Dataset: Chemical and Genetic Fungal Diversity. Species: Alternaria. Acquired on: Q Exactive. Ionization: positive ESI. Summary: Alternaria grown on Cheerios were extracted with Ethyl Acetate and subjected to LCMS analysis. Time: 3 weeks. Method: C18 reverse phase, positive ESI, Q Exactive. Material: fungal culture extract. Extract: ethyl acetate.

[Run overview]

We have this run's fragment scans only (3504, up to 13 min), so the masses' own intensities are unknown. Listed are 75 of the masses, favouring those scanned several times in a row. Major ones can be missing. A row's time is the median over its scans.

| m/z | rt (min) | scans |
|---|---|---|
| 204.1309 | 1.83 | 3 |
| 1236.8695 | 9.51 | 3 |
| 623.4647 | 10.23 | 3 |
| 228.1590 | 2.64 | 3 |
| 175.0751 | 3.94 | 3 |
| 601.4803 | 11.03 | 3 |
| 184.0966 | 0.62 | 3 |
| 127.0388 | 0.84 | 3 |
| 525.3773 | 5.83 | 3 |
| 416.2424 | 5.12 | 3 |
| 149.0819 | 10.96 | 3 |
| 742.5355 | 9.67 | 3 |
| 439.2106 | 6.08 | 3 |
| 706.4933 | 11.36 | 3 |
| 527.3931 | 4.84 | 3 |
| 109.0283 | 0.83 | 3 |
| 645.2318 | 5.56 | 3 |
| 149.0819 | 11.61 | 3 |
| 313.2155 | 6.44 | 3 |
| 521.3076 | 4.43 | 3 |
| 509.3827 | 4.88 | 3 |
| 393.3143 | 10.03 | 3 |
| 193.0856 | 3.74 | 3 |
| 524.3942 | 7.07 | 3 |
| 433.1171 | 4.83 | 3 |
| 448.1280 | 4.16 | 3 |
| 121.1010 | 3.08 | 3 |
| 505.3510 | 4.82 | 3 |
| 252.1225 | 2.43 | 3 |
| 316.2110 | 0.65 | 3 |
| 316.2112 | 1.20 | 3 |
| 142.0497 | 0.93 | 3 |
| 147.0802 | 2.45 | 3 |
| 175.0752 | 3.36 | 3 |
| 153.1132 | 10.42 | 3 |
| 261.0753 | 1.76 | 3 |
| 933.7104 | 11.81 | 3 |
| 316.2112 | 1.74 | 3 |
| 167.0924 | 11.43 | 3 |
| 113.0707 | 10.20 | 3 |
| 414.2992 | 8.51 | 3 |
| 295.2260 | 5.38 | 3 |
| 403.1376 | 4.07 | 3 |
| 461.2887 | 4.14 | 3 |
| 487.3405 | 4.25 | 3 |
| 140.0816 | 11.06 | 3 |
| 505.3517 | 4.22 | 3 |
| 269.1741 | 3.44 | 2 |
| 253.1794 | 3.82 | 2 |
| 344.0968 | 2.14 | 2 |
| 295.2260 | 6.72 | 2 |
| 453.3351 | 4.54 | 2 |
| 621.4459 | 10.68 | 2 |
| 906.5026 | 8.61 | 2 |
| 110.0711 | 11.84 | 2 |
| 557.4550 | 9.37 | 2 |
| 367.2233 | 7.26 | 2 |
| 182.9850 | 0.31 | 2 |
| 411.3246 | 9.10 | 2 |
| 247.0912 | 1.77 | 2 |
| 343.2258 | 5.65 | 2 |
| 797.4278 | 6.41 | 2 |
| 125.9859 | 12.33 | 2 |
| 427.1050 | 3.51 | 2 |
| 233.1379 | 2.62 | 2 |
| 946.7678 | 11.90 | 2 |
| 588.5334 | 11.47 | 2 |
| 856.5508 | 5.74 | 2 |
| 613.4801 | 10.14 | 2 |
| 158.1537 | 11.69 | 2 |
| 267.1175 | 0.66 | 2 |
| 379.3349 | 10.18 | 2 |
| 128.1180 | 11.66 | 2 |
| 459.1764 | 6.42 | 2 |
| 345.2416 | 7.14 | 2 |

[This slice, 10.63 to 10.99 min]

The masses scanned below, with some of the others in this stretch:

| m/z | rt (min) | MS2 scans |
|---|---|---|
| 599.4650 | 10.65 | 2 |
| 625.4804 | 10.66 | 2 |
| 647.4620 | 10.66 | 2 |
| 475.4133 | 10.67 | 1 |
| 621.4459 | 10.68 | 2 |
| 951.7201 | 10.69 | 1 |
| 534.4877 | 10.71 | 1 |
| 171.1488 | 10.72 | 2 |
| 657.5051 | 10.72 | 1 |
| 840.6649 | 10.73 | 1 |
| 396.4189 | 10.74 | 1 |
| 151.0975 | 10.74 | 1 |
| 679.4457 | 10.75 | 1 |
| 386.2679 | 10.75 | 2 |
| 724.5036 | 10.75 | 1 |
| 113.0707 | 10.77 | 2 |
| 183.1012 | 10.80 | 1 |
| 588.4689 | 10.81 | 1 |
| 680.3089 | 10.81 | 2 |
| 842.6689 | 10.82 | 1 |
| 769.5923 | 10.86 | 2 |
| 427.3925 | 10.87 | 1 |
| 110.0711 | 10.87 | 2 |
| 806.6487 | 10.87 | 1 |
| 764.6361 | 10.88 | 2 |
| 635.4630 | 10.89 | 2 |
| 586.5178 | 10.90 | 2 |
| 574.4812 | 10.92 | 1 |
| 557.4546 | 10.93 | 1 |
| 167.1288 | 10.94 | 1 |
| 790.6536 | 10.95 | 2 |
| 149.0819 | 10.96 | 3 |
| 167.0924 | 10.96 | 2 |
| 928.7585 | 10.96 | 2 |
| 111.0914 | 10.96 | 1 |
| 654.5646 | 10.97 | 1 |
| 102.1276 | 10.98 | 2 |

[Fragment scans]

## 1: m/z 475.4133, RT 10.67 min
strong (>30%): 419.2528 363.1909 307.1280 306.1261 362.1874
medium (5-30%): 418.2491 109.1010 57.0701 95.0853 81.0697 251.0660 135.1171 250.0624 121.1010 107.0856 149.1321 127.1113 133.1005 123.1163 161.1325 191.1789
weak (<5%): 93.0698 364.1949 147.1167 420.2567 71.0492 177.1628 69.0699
Best ion formula, uncertain: C31H55O3+. Much of the strong signal is not assigned to this ion.

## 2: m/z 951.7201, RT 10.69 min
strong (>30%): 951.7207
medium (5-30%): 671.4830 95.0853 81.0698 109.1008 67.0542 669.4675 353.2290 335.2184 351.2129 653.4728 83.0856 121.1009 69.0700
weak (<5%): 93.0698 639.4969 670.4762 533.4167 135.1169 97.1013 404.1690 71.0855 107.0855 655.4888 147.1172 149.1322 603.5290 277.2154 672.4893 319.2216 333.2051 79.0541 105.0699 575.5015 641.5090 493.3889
Best ion formula, uncertain: C57H100NaO9+.
Fragment ions:
- 67.0542 C5H7+
- 69.0700 C5H9+
- 71.0855 C5H11+
- 79.0541 C6H7+
- 81.0698 C6H9+
- 83.0856 C6H11+
- 93.0698 C7H9+
- 95.0853 C7H11+
- 97.1013 C7H13+
- 105.0699 C8H9+
- 107.0855 C8H11+
- 109.1008 C8H13+
- 135.1169 C10H15+
- 147.1172 C11H15+
- 149.1322 C11H17+
- 277.2154 C18H29O2+
- 333.2051 C20H29O4+
- 335.2184 C18H32NaO4+
- 351.2129 C18H32NaO5+
- 353.2290 C18H34NaO5+
- 493.3889 C30H53O5+
- 533.4167 C31H58NaO5+
- 641.5090 C39H70NaO5+
- 653.4728 C39H66NaO6+
- 655.4888 C39H68NaO6+
- 669.4675 C39H66NaO7+
- 670.4762 C39H67NaO7+•
- 671.4830 C39H68NaO7+
- 951.7207 C57H100NaO9+ precursor

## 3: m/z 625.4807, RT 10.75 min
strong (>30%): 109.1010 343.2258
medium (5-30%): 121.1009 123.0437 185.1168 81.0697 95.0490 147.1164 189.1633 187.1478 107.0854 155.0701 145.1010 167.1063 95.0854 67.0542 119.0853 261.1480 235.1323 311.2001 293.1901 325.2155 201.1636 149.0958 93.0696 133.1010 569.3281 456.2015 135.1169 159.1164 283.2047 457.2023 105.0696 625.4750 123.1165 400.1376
Likely formula C40H64O5 ([M+H]+, ion C40H65O5+). (p = 0.80).
Fragment ions:
- 67.0542 C5H7+
- 81.0697 C6H9+
- 93.0696 C7H9+
- 95.0490 C6H7O+
- 95.0854 C7H11+
- 105.0696 C8H9+
- 107.0854 C8H11+
- 109.1010 C8H13+
- 119.0853 C9H11+
- 123.0437 C7H7O2+
- 123.1165 C9H15+
- 133.1010 C10H13+
- 135.1169 C10H15+
- 145.1010 C11H13+
- 147.1164 C11H15+
- 149.0958 C10H13O+
- 155.0701 C8H11O3+
- 159.1164 C12H15+
- 167.1063 C10H15O2+
- 185.1168 C10H17O3+
- 187.1478 C14H19+
- 189.1633 C14H21+
- 201.1636 C15H21+
- 235.1323 C14H19O3+
- 261.1480 C16H21O3+
- 283.2047 C20H27O+
- 293.1901 C21H25O+
- 311.2001 C21H27O2+
- 325.2155 C22H29O2+
- 343.2258 C22H31O3+
- 625.4750 C40H65O5+ precursor

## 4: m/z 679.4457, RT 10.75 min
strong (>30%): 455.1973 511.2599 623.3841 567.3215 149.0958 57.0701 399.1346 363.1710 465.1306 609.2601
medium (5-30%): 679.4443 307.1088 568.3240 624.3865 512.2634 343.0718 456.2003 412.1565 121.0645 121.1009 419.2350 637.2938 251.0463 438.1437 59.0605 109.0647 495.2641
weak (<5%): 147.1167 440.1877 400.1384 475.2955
Precursor loses C4H8 to 623.3841. Fragments with one fitting formula: 149.0958 C10H13O+, 121.0645 C8H9O+, 109.0647 C7H9O+, 59.0605 C2H7N2+, 57.0701 C4H9+. Formula: undetermined. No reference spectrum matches.

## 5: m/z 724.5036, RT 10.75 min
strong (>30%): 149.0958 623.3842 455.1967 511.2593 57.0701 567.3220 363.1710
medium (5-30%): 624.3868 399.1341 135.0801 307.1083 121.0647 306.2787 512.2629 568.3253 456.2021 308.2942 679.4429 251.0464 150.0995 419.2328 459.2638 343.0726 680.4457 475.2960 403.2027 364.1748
Fragments with one fitting formula: 149.0958 C10H13O+, 135.0801 C9H11O+, 121.0647 C8H9O+, 57.0701 C4H9+. Formula: undetermined. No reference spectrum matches.

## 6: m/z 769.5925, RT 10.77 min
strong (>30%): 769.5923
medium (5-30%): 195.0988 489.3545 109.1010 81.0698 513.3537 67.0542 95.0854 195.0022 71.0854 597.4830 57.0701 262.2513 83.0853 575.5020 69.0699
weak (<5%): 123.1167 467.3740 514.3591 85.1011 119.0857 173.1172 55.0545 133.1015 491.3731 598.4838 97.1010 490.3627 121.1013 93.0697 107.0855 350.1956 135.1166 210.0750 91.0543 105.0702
Best ion formula, uncertain: C46H82NaO7+.
Fragment ions:
- 55.0545 C4H7+
- 57.0701 C4H9+
- 67.0542 C5H7+
- 69.0699 C5H9+
- 71.0854 C5H11+
- 81.0698 C6H9+
- 83.0853 C6H11+
- 85.1011 C6H13+
- 91.0543 C7H7+
- 93.0697 C7H9+
- 95.0854 C7H11+
- 97.1010 C7H13+
- 105.0702 C8H9+
- 107.0855 C8H11+
- 109.1010 C8H13+
- 119.0857 C9H11+
- 123.1167 C9H15+
- 133.1015 C10H13+
- 135.1166 C10H15+
- 173.1172 C9H17O3+
- 195.0988 C9H16NaO3+
- 489.3545 C28H50NaO5+
- 491.3731 C30H51O5+
- 513.3537 C30H50NaO5+
- 575.5020 C37H67O4+
- 597.4830 C37H66NaO4+
- 769.5923 C46H82NaO7+ precursor

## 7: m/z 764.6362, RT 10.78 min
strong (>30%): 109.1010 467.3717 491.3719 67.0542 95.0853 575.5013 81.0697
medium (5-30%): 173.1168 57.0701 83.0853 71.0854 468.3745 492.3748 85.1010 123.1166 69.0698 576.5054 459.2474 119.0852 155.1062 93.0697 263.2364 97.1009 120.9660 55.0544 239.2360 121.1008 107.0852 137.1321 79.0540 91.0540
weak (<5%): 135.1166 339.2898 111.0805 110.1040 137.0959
Best ion formula, uncertain: C46H86NO7+.
Fragment ions:
- 55.0544 C4H7+
- 57.0701 C4H9+
- 67.0542 C5H7+
- 69.0698 C5H9+
- 71.0854 C5H11+
- 79.0540 C6H7+
- 81.0697 C6H9+
- 83.0853 C6H11+
- 85.1010 C6H13+
- 91.0540 C7H7+
- 93.0697 C7H9+
- 95.0853 C7H11+
- 97.1009 C7H13+
- 107.0852 C8H11+
- 109.1010 C8H13+
- 111.0805 C7H11O+
- 119.0852 C9H11+
- 123.1166 C9H15+
- 135.1166 C10H15+
- 137.0959 C9H13O+
- 137.1321 C10H17+
- 155.1062 C9H15O2+
- 173.1168 C9H17O3+
- 239.2360 C16H31O+
- 263.2364 C18H31O+
- 339.2898 C21H39O3+
- 467.3717 C28H51O5+
- 491.3719 C30H51O5+
- 575.5013 C37H67O4+

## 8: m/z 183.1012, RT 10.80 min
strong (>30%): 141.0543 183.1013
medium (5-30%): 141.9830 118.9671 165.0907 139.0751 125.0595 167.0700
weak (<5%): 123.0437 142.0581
Likely formula C10H14O3 ([M+H]+, ion C10H15O3+). (p = 0.85).
Fragment ions:
- 123.0437 C7H7O2+
- 125.0595 C7H9O2+
- 139.0751 C8H11O2+
- 141.0543 C7H9O3+
- 165.0907 C10H13O2+
- 167.0700 C9H11O3+
- 183.1013 C10H15O3+ precursor

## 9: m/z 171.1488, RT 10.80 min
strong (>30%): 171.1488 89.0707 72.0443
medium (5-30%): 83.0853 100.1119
Likely formula C9H18N2O ([M+H]+, ion C9H19N2O+). (p = 0.90).
Candidates for C9H18N2O [M+H]+, with the chance of each:
- 3-Cyclohexyl-1,1-dimethylurea, CN(C)C(=O)NC1CCCCC1: 0.28
- other: 0.72
Fragment ions:
- 72.0443 C3H6NO+
- 83.0853 C6H11+
- 89.0707 C3H9N2O+
- 100.1119 C6H14N+
- 171.1488 C9H19N2O+ precursor

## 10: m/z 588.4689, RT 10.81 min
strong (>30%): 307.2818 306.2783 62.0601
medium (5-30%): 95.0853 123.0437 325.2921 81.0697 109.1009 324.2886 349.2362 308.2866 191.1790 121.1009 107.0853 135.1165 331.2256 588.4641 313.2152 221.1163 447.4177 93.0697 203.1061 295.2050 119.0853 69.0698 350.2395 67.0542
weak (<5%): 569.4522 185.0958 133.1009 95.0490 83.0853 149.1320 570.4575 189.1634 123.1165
Fragments with one fitting formula: 135.1165 C10H15+, 123.0437 C7H7O2+, 119.0853 C9H11+, 109.1009 C8H13+, 107.0853 C8H11+, 95.0853 C7H11+, 93.0697 C7H9+, 81.0697 C6H9+, 69.0698 C5H9+, 67.0542 C5H7+, 62.0601 C2H8NO+. Formula: undetermined. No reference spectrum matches.

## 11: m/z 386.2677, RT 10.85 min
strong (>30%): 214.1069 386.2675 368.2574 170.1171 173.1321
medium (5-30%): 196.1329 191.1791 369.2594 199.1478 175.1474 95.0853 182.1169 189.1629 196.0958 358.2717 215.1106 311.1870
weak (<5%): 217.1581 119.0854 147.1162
Likely formula C24H35NO3 ([M+H]+, ion C24H36NO3+). (p = 0.92).
Fragment ions:
- 95.0853 C7H11+
- 119.0854 C9H11+
- 147.1162 C11H15+
- 170.1171 C9H16NO2+
- 173.1321 C13H17+
- 175.1474 C13H19+
- 182.1169 C10H16NO2+
- 189.1629 C14H21+
- 191.1791 C14H23+
- 196.0958 C10H14NO3+
- 196.1329 C11H18NO2+
- 199.1478 C15H19+
- 217.1581 C15H21O+
- 368.2574 C24H34NO2+
- 386.2675 C24H36NO3+ precursor

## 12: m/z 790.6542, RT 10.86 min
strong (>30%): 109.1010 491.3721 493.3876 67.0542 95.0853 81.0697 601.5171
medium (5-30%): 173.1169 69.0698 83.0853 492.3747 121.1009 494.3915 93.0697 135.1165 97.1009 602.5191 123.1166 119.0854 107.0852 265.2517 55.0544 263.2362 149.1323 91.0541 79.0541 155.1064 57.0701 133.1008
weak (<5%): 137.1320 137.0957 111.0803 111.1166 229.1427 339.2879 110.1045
Likely formula C48H84O7 ([M+NH4]+, ion C48H88NO7+). (p = 0.96). Likely class: Glycerolipids.
Fragment ions:
- 55.0544 C4H7+
- 57.0701 C4H9+
- 67.0542 C5H7+
- 69.0698 C5H9+
- 79.0541 C6H7+
- 81.0697 C6H9+
- 83.0853 C6H11+
- 91.0541 C7H7+
- 93.0697 C7H9+
- 95.0853 C7H11+
- 97.1009 C7H13+
- 107.0852 C8H11+
- 109.1010 C8H13+
- 111.0803 C7H11O+
- 111.1166 C8H15+
- 119.0854 C9H11+
- 123.1166 C9H15+
- 133.1008 C10H13+
- 135.1165 C10H15+
- 137.0957 C9H13O+
- 137.1320 C10H17+
- 149.1323 C11H17+
- 155.1064 C9H15O2+
- 173.1169 C9H17O3+
- 229.1427 C12H21O4+
- 263.2362 C18H31O+
- 265.2517 C18H33O+
- 339.2879 C21H39O3+
- 491.3721 C30H51O5+
- 493.3876 C30H53O5+
- 601.5171 C39H69O4+

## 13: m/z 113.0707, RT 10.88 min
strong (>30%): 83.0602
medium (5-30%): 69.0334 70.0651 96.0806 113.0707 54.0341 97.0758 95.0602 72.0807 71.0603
Likely formula C5H8N2O ([M+H]+, ion C5H9N2O+). (p = 0.75).
Fragment ions:
- 54.0341 C3H4N+
- 69.0334 C4H5O+
- 70.0651 C4H8N+
- 71.0603 C3H7N2+
- 83.0602 C4H7N2+
- 95.0602 C5H7N2+
- 113.0707 C5H9N2O+ precursor

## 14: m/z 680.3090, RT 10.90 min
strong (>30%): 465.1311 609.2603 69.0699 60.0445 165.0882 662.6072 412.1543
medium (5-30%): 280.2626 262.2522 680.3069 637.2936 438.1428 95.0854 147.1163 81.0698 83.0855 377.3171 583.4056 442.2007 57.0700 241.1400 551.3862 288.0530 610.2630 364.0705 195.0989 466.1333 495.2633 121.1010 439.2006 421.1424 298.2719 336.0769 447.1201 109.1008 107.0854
Fragments with one fitting formula: 147.1163 C11H15+, 109.1008 C8H13+, 107.0854 C8H11+, 95.0854 C7H11+, 83.0855 C6H11+, 81.0698 C6H9+, 69.0699 C5H9+, 60.0445 C2H6NO+, 57.0700 C4H9+. Formula: undetermined. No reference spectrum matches.

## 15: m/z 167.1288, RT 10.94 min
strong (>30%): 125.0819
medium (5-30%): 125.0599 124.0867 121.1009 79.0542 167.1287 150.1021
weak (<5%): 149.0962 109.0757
Likely formula C8H14N4 ([M+H]+, ion C8H15N4+). (p = 0.85).
Fragment ions:
- 79.0542 C6H7+
- 109.0757 C6H9N2+
- 124.0867 C6H10N3+
- 125.0819 C5H9N4+
- 150.1021 C8H12N3+
- 167.1287 C8H15N4+ precursor

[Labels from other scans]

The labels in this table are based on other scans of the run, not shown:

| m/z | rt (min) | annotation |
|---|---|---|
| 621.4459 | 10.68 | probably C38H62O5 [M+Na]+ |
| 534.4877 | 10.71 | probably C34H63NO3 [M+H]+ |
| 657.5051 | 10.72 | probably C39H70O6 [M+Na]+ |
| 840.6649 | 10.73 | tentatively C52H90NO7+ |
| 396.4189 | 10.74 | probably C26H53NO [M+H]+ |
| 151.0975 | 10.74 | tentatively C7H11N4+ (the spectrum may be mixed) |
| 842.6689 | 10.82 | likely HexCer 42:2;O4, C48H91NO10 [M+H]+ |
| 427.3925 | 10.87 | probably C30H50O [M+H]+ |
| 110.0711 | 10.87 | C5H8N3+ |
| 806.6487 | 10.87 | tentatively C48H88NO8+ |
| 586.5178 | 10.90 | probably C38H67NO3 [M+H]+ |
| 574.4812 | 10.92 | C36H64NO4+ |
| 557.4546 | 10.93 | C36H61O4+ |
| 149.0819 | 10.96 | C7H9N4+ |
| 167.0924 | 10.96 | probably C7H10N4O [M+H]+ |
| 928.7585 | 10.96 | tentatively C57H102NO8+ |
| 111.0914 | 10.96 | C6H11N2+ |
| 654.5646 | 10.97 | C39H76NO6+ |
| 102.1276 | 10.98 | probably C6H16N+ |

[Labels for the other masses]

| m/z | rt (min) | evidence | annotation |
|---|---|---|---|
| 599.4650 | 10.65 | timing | probably [M+H]+ of the molecule that gives 621.4459 (C38H62O5) |
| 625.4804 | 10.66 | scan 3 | probably C40H64O5 [M+H]+ |
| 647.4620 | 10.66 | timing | probably [M+Na]+ of the molecule that gives 625.4804 (C40H64O5) |
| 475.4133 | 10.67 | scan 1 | tentatively C31H55O3+ (the spectrum may be mixed) |
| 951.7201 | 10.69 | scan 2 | tentatively C57H100NaO9+ |
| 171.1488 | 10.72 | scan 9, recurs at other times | probably C9H18N2O [M+H]+ (perhaps background, or a peak's tail) |
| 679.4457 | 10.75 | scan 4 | not assigned |
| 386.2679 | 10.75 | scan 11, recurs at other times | probably C24H35NO3 [M+H]+ (perhaps background, or a peak's tail) |
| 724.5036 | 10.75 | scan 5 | not assigned |
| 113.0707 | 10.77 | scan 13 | probably C5H8N2O [M+H]+ |
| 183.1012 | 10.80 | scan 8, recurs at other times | probably C10H14O3 [M+H]+ (perhaps background, or a peak's tail) |
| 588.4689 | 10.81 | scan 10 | not assigned |
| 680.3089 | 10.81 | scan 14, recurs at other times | not assigned (perhaps background, or a peak's tail) |
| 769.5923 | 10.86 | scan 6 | tentatively C46H82NaO7+ |
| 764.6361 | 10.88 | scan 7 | tentatively C46H86NO7+ |
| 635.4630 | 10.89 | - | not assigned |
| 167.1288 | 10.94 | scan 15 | probably C8H14N4 [M+H]+ |
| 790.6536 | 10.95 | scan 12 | probably C48H84O7 [M+NH4]+ |

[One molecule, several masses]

- At 10.66 min, 2 masses probably come from one molecule, C40H64O5: 625.4804 [M+H]+ and 647.4620 [M+Na]+.
- At 10.68 min, 2 masses probably come from one molecule, C38H62O5: 621.4459 [M+Na]+ and 599.4650 [M+H]+.